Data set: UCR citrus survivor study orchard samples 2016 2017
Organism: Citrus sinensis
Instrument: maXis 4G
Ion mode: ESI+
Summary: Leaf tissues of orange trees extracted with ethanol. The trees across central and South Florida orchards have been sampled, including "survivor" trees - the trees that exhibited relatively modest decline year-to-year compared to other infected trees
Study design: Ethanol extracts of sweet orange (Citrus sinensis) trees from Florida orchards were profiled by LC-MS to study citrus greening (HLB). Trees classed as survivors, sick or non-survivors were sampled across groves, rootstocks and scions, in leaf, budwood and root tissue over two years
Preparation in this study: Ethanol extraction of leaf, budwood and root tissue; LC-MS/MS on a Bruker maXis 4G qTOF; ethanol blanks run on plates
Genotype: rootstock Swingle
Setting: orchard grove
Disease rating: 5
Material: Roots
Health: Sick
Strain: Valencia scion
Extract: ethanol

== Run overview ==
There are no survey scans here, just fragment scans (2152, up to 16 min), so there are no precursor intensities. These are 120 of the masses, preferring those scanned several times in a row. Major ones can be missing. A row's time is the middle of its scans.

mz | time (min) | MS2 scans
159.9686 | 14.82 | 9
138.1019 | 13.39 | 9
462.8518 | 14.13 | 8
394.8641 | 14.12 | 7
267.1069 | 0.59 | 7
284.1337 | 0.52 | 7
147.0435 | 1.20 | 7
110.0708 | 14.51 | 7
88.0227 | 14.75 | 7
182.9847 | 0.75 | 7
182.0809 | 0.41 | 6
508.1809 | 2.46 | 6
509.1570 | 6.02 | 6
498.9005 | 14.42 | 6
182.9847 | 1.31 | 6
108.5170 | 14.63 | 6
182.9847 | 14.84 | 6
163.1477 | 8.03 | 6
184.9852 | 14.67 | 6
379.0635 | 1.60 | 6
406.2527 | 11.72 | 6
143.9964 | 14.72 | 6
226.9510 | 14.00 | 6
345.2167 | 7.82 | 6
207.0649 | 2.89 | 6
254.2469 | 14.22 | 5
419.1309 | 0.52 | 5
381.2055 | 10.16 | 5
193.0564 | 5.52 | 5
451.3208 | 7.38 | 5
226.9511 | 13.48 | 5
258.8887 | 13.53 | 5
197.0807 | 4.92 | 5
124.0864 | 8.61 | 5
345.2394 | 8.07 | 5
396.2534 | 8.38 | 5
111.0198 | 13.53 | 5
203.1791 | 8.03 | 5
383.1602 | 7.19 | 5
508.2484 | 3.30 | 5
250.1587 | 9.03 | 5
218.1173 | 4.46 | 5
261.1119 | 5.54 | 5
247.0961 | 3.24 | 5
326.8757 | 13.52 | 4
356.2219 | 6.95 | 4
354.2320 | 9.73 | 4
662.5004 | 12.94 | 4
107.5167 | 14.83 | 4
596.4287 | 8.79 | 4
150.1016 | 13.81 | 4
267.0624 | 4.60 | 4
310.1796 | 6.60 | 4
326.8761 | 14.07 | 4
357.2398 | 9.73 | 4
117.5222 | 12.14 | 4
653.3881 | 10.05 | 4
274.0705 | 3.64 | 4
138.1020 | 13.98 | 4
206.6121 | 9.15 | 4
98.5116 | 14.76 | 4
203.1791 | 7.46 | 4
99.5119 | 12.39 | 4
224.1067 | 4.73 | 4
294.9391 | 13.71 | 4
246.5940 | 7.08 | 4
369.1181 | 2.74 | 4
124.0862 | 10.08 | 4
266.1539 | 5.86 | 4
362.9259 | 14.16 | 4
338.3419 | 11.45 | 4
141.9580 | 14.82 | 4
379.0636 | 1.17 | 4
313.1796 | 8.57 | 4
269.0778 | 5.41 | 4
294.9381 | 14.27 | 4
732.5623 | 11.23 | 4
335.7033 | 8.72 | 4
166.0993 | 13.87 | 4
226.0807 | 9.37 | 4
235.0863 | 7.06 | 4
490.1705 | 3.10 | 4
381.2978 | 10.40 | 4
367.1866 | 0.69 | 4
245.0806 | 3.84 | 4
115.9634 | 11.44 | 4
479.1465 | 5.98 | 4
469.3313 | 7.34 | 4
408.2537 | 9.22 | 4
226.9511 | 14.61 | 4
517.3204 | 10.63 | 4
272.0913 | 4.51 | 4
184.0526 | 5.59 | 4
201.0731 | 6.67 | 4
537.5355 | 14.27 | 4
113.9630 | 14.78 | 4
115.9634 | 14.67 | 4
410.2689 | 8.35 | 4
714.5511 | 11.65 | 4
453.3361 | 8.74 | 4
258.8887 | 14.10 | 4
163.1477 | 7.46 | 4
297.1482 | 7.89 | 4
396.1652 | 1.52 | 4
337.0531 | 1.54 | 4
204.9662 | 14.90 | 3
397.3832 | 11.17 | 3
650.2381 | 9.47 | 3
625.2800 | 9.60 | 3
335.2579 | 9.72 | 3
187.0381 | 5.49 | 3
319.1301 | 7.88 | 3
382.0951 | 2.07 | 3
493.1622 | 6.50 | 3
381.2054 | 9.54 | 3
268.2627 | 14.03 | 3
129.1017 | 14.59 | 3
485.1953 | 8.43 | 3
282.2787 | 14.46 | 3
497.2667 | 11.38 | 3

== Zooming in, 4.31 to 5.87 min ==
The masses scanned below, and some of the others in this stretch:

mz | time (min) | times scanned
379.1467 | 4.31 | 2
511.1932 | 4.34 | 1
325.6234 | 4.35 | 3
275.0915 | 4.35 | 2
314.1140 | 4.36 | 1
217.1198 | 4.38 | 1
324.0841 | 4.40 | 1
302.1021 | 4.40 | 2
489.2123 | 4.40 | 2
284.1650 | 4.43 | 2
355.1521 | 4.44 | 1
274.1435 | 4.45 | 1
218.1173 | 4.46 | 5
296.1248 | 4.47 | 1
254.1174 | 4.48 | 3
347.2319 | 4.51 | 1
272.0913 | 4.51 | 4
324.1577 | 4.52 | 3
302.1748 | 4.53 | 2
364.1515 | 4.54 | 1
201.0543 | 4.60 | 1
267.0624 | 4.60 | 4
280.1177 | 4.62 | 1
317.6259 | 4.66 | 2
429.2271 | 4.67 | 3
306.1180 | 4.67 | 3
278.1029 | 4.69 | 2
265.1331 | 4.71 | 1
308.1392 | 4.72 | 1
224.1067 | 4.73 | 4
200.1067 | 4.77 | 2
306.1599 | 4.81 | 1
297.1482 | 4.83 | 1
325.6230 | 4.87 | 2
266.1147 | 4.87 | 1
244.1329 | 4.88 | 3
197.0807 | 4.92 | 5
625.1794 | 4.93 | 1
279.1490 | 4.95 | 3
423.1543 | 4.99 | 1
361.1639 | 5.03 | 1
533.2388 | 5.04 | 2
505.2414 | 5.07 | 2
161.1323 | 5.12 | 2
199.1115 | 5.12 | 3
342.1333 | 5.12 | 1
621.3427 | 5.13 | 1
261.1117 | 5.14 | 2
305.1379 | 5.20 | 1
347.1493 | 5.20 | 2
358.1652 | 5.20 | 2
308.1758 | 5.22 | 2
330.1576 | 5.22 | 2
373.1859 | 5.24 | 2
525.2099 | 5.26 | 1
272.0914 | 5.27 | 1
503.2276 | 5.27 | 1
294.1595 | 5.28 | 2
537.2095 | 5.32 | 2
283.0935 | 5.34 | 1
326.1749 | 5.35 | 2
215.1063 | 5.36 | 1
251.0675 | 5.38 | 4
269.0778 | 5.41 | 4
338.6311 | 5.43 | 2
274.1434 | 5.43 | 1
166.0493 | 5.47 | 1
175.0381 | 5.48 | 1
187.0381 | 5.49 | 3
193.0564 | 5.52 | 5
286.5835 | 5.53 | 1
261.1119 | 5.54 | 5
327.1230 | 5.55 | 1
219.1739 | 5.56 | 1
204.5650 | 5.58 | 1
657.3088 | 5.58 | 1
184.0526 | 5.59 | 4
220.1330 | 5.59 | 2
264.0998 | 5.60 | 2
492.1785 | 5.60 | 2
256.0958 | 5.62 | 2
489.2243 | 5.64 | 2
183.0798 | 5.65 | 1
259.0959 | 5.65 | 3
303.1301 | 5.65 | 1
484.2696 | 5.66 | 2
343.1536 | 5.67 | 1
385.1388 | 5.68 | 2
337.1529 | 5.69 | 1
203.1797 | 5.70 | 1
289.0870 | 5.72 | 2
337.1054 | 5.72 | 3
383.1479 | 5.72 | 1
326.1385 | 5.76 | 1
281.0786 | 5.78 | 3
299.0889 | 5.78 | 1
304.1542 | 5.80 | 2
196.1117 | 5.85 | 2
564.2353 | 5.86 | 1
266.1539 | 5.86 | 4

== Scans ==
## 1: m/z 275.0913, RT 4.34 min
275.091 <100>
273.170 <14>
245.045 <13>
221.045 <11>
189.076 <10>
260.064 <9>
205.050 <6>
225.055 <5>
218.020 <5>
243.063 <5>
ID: Ion formula probably C15H15O5+.

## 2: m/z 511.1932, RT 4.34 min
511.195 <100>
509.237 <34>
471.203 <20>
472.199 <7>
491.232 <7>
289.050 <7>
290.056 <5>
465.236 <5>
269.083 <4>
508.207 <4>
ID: Ion formula probably C26H32NaO9+. This ion alone may not settle the call.

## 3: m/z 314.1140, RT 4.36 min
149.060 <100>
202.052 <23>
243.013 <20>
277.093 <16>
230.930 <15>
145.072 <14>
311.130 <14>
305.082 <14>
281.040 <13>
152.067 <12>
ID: Candidate ion formulas, none certain: C14H21NO5P+, score 0.12; C16H16N3O4+, score 0.10. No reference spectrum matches.

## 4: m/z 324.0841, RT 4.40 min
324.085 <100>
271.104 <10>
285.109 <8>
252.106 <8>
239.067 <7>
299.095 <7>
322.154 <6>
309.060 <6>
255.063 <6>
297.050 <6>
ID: Composition C16H15NNaO5+; not identified further. This ion alone may not settle the call.

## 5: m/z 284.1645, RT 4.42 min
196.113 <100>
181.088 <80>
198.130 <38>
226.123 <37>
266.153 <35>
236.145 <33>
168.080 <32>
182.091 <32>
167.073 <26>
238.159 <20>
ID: Composition C18H22NO2+; not identified further.
Peak assignments: 266.153: C18H20NO+ (loss of H2O) | 238.159: C17H20N+ (loss of CH2O2) | 236.145: C17H18N+ (loss of CH4O2) | 226.123: C15H16NO+ (loss of C3H6O) | 168.080: C12H10N+ (loss of C6H12O2)

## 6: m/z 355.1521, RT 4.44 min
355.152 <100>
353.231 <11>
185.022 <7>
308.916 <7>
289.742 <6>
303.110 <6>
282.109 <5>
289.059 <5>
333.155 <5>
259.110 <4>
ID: Ion formula probably C19H24NaO5+. This ion alone may not settle the call.

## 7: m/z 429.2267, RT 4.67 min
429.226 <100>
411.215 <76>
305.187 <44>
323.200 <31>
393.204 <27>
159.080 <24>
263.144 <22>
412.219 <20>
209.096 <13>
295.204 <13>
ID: Composition C25H33O6+; not identified further.
Peak assignments: 429.226: C25H33O6+ (precursor) | 411.215: C25H31O5+ (loss of H2O) | 393.204: C25H29O4+ (loss of 2 H2O) | 323.200: C22H27O2+ (loss of C3H6O4) | 305.187: C22H25O+ (loss of C3H8O5) | 295.204: C21H27O+ (loss of C4H6O5) | 263.144: C19H19O+ (loss of C6H14O5) | 209.096: C15H13O+ | 159.080: C11H11O+

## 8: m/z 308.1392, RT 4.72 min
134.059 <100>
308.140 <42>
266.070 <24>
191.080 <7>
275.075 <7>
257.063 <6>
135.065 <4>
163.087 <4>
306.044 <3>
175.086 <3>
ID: Likely formula C18H17N3O2 ([M+H]+, ion C18H18N3O2+).
Ranked candidates for C18H17N3O2 [M+H]+: Anitrazafen, COc1ccc(-c2nnc(C)nc2-c2ccc(OC)cc2)cc1: 0.37 | CNc1ccccc1C(=O)NCC(=O)c1c[nH]c2ccccc12 (in silico): 0.07 | not listed: 0.56
Peak assignments: 308.140: C18H18N3O2+ (precursor) | 191.080: C10H11N2O2+ (loss of C8H7N) | 134.059: C8H8NO+ (loss of C10H10N2O)

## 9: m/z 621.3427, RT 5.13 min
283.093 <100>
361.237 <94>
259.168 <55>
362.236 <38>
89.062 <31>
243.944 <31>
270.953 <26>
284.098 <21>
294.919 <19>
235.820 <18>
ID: No formula scored well. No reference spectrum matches.

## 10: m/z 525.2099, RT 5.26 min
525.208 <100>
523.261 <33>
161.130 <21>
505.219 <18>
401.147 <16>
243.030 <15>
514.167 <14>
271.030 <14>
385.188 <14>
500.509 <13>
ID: Ion formula probably C27H34NaO9+. This ion alone may not settle the call.

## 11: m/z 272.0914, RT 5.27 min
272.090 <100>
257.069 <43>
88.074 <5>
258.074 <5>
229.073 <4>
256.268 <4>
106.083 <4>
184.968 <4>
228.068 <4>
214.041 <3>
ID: Ion formula probably C15H14NO4+.

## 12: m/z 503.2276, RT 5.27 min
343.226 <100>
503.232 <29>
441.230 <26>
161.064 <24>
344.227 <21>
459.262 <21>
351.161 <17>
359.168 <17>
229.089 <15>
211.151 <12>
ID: Ion formula probably C27H35O9+. A better scan would help confirm this.
Ranked candidates for C27H34O9 [M+H]+: Cyclocalamin, COC(=O)CC1OC(C)(C)C2C(=O)C(O)C3(C)C(CCC4(C)C(c5ccoc5)OC(=O)C5OC543)C12C: 0.07 | Isocyclocalamin, COC(=O)CC1OC(C)(C)C2C(O)C(=O)C3(C)C(CCC4(C)C(c5ccoc5)OC(=O)C5OC543)C12C: 0.04 | not listed: 0.89
Peak assignments: 441.230: C26H33O6+ (loss of CH2O3) | 359.168: C17H27O8+ (loss of C10H8O) | 343.226: C22H31O3+ (loss of C5H4O6)

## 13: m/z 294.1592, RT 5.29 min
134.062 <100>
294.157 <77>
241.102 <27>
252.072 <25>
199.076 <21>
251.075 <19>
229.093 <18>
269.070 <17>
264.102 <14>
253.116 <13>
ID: Ion formula probably C18H20N3O+. A better scan would help confirm this. Some main peaks are unassigned, so the spectrum may be mixed.

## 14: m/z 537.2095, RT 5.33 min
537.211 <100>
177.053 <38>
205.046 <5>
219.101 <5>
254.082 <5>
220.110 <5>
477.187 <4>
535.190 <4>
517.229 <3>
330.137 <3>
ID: Ion formula probably C28H34NaO9+.
Peak assignments: 537.211: C28H34NaO9+ (precursor) | 477.187: C26H30NaO7+ (loss of C2H4O2) | 219.101: C13H15O3+ | 205.046: C9H10NaO4+

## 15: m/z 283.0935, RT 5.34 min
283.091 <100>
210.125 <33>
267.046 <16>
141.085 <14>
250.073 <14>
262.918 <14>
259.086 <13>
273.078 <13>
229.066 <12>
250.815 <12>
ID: Composition C15H16NaO4+; not identified further. This ion alone may not settle the call.

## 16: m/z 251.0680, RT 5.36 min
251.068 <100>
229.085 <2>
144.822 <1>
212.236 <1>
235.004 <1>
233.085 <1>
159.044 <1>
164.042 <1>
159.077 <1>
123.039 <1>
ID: Ion formula probably C14H12NaO3+. A better scan would help confirm this.

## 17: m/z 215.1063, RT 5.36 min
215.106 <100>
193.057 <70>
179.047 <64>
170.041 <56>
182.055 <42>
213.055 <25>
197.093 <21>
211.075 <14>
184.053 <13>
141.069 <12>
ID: Composition C14H15O2+; not identified further. A better scan would help confirm this. Some main peaks are unassigned, so the spectrum may be mixed.

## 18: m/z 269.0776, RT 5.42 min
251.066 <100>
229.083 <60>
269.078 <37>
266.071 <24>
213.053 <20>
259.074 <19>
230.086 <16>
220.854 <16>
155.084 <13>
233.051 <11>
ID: Ion formula probably C14H14NaO4+. A better scan would help confirm this.
Peak assignments: 269.078: C14H14NaO4+ (precursor) | 251.066: C14H12NaO3+ (loss of H2O)

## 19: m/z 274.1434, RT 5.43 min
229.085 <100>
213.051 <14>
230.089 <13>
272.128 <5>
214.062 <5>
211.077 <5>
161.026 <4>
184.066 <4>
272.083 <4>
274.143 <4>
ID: Ion formula probably C16H20NO3+. A better scan would help confirm this.
Peak assignments: 274.143: C16H20NO3+ (precursor) | 229.085: C14H13O3+ (loss of C2H7N)

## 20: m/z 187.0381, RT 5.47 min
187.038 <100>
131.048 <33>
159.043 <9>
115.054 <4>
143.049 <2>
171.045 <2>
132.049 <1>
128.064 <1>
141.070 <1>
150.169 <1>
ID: Likely formula C11H6O3 ([M+H]+, ion C11H7O3+). Likely class: Coumarins and derivatives.
Peak assignments: 187.038: C11H7O3+ (precursor) | 159.043: C10H7O2+ (loss of CO) | 143.049: C10H7O+ (loss of CO2) | 131.048: C9H7O+ (loss of C2O2) | 115.054: C9H7+ (loss of C2O3)

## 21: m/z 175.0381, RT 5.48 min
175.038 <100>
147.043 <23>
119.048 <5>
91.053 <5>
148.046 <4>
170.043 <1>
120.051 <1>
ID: Composition C10H7O3+; not identified further.
Peak assignments: 175.038: C10H7O3+ (precursor) | 147.043: C9H7O2+ (loss of CO) | 119.048: C8H7O+ (loss of C2O2) | 91.053: C7H7+ (loss of C3O3)

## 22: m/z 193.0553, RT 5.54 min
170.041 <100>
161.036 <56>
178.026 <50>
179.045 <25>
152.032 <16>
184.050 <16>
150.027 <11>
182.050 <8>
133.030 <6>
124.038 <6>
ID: Probably not a sample metabolite as such: iron adduct ion, FeC9H15N+.

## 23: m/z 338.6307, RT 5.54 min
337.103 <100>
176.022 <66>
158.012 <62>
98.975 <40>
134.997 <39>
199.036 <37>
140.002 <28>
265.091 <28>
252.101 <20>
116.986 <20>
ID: No formula scored well. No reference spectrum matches.

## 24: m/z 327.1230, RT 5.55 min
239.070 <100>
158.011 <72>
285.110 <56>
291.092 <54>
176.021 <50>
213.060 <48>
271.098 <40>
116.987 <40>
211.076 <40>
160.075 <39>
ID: Ion formula probably C19H19O5+. Some main peaks are unassigned, so the spectrum may be mixed.

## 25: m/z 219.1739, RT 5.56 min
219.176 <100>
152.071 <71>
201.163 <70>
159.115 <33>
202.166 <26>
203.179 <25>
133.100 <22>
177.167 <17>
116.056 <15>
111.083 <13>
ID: Mass differences fit H2O to 201.163. No formula scored well. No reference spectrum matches.

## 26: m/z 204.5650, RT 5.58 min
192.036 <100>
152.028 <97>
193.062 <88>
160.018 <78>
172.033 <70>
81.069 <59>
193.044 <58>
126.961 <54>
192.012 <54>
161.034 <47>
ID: No formula scored well. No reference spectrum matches.

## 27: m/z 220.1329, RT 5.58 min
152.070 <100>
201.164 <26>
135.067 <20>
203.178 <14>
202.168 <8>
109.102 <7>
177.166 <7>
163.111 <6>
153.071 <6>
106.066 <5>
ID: Likely formula C13H17NO2 ([M+H]+, ion C13H18NO2+).
Ranked candidates for C13H17NO2 [M+H]+: CC(C)=CCOc1ccc(C(C)=NO)cc1: 0.06 | (NE)-N-[1-(4-cyclopentyloxyphenyl)ethylidene]hydroxylamine, CC(=NO)c1ccc(OC2CCCC2)cc1: 0.04 | not listed: 0.90
Peak assignments: 163.111: C11H15O+ (loss of C2H3NO) | 152.070: C8H10NO2+ (loss of C5H8) | 109.102: C8H13+ (loss of C5H5NO2) | 106.066: C7H8N+ (loss of C6H10O2)

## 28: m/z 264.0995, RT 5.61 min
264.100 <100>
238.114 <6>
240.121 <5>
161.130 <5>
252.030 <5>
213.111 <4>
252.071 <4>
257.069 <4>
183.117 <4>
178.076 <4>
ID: Composition C15H15NNaO2+; not identified further. This ion alone may not settle the call.

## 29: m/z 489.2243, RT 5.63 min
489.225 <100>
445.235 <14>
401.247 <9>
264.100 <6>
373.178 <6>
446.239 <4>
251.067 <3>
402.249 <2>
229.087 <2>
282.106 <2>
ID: Likely formula C28H34O6 ([M+Na]+, ion C28H34NaO6+).
Peak assignments: 489.225: C28H34NaO6+ (precursor) | 445.235: C27H34NaO4+ (loss of CO2) | 251.067: C14H12NaO3+ | 229.087: C14H13O3+

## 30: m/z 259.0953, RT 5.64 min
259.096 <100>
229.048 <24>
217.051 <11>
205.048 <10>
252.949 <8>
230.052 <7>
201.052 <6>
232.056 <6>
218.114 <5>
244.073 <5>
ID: Composition C15H15O4+; not identified further.

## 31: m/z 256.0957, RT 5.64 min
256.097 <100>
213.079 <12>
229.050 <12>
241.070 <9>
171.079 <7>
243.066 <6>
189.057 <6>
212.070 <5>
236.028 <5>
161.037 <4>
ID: Ion formula probably C15H14NO3+.

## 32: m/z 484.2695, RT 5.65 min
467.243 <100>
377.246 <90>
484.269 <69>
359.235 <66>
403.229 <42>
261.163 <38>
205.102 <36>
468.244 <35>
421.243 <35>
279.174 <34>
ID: Comes out with scan 29, and together they fit one molecule, C28H34O6, as [M+Na]+ there and [M+NH4]+ here. That would make the ion C28H38NO6+.
Peak assignments: 484.269: C28H38NO6+ (precursor) | 467.243: C28H35O6+ (loss of NH3) | 403.229: C27H31O3+ | 377.246: C26H33O2+ (loss of C2H5NO4) | 359.235: C26H31O+ (loss of C2H7NO5) | 279.174: C20H23O+ | 261.163: C20H21+

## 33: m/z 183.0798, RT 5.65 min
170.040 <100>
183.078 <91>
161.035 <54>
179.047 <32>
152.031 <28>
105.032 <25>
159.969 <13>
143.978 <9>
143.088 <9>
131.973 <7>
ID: Mass differences fit C6H6 to 105.032. No formula scored well. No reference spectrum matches.

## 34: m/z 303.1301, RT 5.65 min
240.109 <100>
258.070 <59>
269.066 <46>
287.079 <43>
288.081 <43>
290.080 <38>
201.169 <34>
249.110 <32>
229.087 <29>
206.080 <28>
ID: Mass differences fit C2H7N to 258.070. No formula scored well. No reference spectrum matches.

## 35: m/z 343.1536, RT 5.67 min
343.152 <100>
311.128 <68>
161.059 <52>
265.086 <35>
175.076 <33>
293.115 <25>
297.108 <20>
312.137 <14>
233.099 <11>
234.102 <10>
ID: Ion formula probably C20H23O5+.
Peak assignments: 343.152: C20H23O5+ (precursor) | 311.128: C19H19O4+ (loss of CH4O) | 293.115: C19H17O3+ | 265.086: C17H13O3+ | 175.076: C11H11O2+ (loss of C9H12O3) | 161.059: C10H9O2+ (loss of C10H14O3)

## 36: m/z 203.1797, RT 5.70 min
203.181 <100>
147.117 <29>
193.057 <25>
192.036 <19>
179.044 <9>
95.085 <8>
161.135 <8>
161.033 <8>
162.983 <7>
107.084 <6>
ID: Mass differences fit C4H8 to 147.117. Low-mass fragments fit 147.117 C11H15+, 95.085 C7H11+. No formula scored well. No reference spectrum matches.

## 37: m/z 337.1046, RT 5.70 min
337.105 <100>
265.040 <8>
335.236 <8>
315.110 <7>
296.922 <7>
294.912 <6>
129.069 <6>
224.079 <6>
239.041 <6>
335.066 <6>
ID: Ion formula probably C18H18NaO5+. This ion alone may not settle the call.

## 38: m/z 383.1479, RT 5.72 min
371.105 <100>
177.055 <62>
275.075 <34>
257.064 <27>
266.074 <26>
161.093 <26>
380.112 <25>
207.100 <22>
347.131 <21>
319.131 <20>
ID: Composition C22H23O6+; not identified further. A better scan would help confirm this. Some main peaks are unassigned, so the spectrum may be mixed.

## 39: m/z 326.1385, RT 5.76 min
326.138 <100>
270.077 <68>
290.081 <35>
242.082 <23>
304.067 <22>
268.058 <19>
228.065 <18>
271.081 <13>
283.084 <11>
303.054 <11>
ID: Ion formula probably C19H20NO4+. A better scan would help confirm this.
Ranked candidates for C19H19NO4 [M+H]+: Junosine, CC(C)=CCc1c(O)cc2c(c1O)c(=O)c1cccc(O)c1n2C: 0.11 | Glycocitrine-I, CC(C)=CCc1c(O)cc(O)c2c(=O)c3cccc(O)c3n(C)c12: 0.04 | Buxifoliadine C, COc1cc2[nH]c3c(O)cccc3c(=O)c2c(O)c1CC=C(C)C: 0.04 | not listed: 0.81
Peak assignments: 326.138: C19H20NO4+ (precursor) | 270.077: C15H12NO4+ (loss of C4H8) | 268.058: C15H10NO4+ (loss of C4H10) | 242.082: C14H12NO3+ (loss of C5H8O) | 228.065: C13H10NO3+ (loss of C6H10O)

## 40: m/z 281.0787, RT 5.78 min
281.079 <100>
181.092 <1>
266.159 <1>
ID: Ion formula probably C15H14NaO4+. This ion alone may not settle the call.

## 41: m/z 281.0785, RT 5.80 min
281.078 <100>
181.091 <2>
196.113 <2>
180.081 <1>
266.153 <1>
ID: Ion formula probably C15H14NaO4+. A better scan would help confirm this.

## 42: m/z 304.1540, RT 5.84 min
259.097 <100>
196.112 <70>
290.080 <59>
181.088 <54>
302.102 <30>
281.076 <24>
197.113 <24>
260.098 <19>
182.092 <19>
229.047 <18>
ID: Ion formula probably C17H22NO4+.
Peak assignments: 259.097: C15H15O4+ (loss of C2H7N) | 196.112: C14H14N+ (loss of C3H8O4)

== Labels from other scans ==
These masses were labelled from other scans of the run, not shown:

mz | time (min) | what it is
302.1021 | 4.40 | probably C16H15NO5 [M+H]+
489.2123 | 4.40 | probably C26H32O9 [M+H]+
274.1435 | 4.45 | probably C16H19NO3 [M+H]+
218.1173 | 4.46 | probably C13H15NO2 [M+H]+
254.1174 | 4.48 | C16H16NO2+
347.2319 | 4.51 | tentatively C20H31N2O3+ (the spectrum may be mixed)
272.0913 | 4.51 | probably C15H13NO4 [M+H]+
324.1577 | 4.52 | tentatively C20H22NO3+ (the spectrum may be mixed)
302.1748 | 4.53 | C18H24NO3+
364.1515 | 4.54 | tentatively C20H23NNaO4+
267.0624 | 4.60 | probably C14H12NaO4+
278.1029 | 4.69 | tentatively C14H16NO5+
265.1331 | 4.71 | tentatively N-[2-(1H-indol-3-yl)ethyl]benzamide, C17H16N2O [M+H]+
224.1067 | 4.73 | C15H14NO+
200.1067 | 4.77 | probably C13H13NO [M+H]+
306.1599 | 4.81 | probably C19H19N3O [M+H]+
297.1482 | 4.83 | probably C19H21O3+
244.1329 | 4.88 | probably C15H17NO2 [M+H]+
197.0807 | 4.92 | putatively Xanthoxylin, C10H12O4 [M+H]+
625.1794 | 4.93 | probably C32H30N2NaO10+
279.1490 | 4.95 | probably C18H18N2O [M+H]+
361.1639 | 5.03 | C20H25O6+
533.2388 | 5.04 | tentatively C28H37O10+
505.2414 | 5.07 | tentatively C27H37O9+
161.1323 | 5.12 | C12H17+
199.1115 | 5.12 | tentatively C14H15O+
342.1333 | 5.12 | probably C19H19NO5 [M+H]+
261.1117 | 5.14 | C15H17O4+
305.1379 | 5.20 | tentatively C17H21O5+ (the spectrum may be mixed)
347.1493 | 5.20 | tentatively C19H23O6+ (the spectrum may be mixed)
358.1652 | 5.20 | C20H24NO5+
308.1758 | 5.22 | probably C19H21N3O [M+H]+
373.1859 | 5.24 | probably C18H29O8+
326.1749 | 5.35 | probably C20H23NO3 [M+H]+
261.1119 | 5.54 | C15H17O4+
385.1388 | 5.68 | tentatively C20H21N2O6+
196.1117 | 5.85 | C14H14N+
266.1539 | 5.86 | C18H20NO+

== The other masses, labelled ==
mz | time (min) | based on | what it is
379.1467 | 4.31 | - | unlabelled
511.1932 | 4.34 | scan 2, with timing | probably [M+Na]+ of the molecule that gives 489.2123 (C26H32O9)
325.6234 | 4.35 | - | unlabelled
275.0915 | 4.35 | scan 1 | tentatively C15H15O5+
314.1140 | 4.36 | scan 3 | unlabelled
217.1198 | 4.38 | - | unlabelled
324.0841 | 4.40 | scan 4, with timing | probably [M+Na]+ of the molecule that gives 302.1021 (C16H15NO5)
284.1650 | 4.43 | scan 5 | C18H22NO2+
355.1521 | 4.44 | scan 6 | tentatively C19H24NaO5+
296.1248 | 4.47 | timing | probably [M+Na]+ of the molecule that gives 274.1435 (C16H19NO3)
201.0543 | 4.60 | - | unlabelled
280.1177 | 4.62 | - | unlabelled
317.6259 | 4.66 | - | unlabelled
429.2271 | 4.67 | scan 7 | C25H33O6+
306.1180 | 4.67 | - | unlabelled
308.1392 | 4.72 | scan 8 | probably C18H17N3O2 [M+H]+
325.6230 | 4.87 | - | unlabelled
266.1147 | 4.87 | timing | probably [M+Na]+ of the molecule that gives 244.1329 (C15H17NO2)
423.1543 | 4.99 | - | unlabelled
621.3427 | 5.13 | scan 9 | unlabelled
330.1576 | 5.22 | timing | probably [M+Na]+ of the molecule that gives 308.1758 (C19H21N3O)
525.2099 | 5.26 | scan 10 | tentatively C27H34NaO9+
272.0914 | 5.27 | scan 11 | tentatively C15H14NO4+
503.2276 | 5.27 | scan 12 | tentatively C27H35O9+
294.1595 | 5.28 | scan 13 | tentatively C18H20N3O+ (the spectrum may be mixed)
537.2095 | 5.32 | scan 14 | tentatively C28H34NaO9+
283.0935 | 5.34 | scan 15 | probably C15H16NaO4+
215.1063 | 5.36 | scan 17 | probably C14H15O2+ (the spectrum may be mixed)
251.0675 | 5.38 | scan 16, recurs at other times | tentatively C14H12NaO3+ (perhaps background, or a peak's tail)
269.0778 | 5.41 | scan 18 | tentatively C14H14NaO4+
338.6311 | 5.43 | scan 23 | unlabelled
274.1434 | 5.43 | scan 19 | tentatively C16H20NO3+
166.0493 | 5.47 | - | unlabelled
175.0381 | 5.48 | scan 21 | C10H7O3+
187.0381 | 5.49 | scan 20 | probably C11H6O3 [M+H]+
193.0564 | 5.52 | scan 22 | probably an iron adduct ion
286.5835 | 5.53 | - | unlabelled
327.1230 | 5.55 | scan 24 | tentatively C19H19O5+ (the spectrum may be mixed)
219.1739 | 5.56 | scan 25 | unlabelled
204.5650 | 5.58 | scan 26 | unlabelled
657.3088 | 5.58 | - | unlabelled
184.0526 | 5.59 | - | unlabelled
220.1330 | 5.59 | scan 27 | probably C13H17NO2 [M+H]+
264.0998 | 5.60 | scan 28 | probably C15H15NNaO2+
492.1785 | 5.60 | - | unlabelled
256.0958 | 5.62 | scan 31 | tentatively C15H14NO3+
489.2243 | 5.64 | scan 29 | probably C28H34O6 [M+Na]+
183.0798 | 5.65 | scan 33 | unlabelled
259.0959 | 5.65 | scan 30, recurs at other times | probably C15H15O4+ (perhaps background, or a peak's tail)
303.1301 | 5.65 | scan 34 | unlabelled
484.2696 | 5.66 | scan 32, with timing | probably [M+NH4]+ of the molecule that gives 489.2243 (C28H34O6)
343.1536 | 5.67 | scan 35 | tentatively C20H23O5+
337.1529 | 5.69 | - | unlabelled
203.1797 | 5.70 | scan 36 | unlabelled
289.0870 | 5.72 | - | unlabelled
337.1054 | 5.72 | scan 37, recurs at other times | tentatively C18H18NaO5+ (perhaps background, or a peak's tail)
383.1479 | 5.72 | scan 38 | probably C22H23O6+ (the spectrum may be mixed)
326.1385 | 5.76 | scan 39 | tentatively C19H20NO4+
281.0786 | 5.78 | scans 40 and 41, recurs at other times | tentatively C15H14NaO4+ (perhaps background, or a peak's tail)
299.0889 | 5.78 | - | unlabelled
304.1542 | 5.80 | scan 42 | tentatively C17H22NO4+
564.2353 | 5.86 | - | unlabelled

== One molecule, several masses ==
- At 4.40 min, 2 masses probably come from one molecule, C16H15NO5: 302.1021 [M+H]+ and 324.0841 [M+Na]+.
- At 4.40 min, 2 masses probably come from one molecule, C26H32O9: 489.2123 [M+H]+ and 511.1932 [M+Na]+.
- At 4.45 min, 2 masses probably come from one molecule, C16H19NO3: 274.1435 [M+H]+ and 296.1248 [M+Na]+.
- At 4.88 min, 2 masses probably come from one molecule, C15H17NO2: 244.1329 [M+H]+ and 266.1147 [M+Na]+.
- At 5.22 min, 2 masses probably come from one molecule, C19H21N3O: 308.1758 [M+H]+ and 330.1576 [M+Na]+.
- At 5.64 min, 2 masses probably come from one molecule, C28H34O6: 489.2243 [M+Na]+ and 484.2696 [M+NH4]+.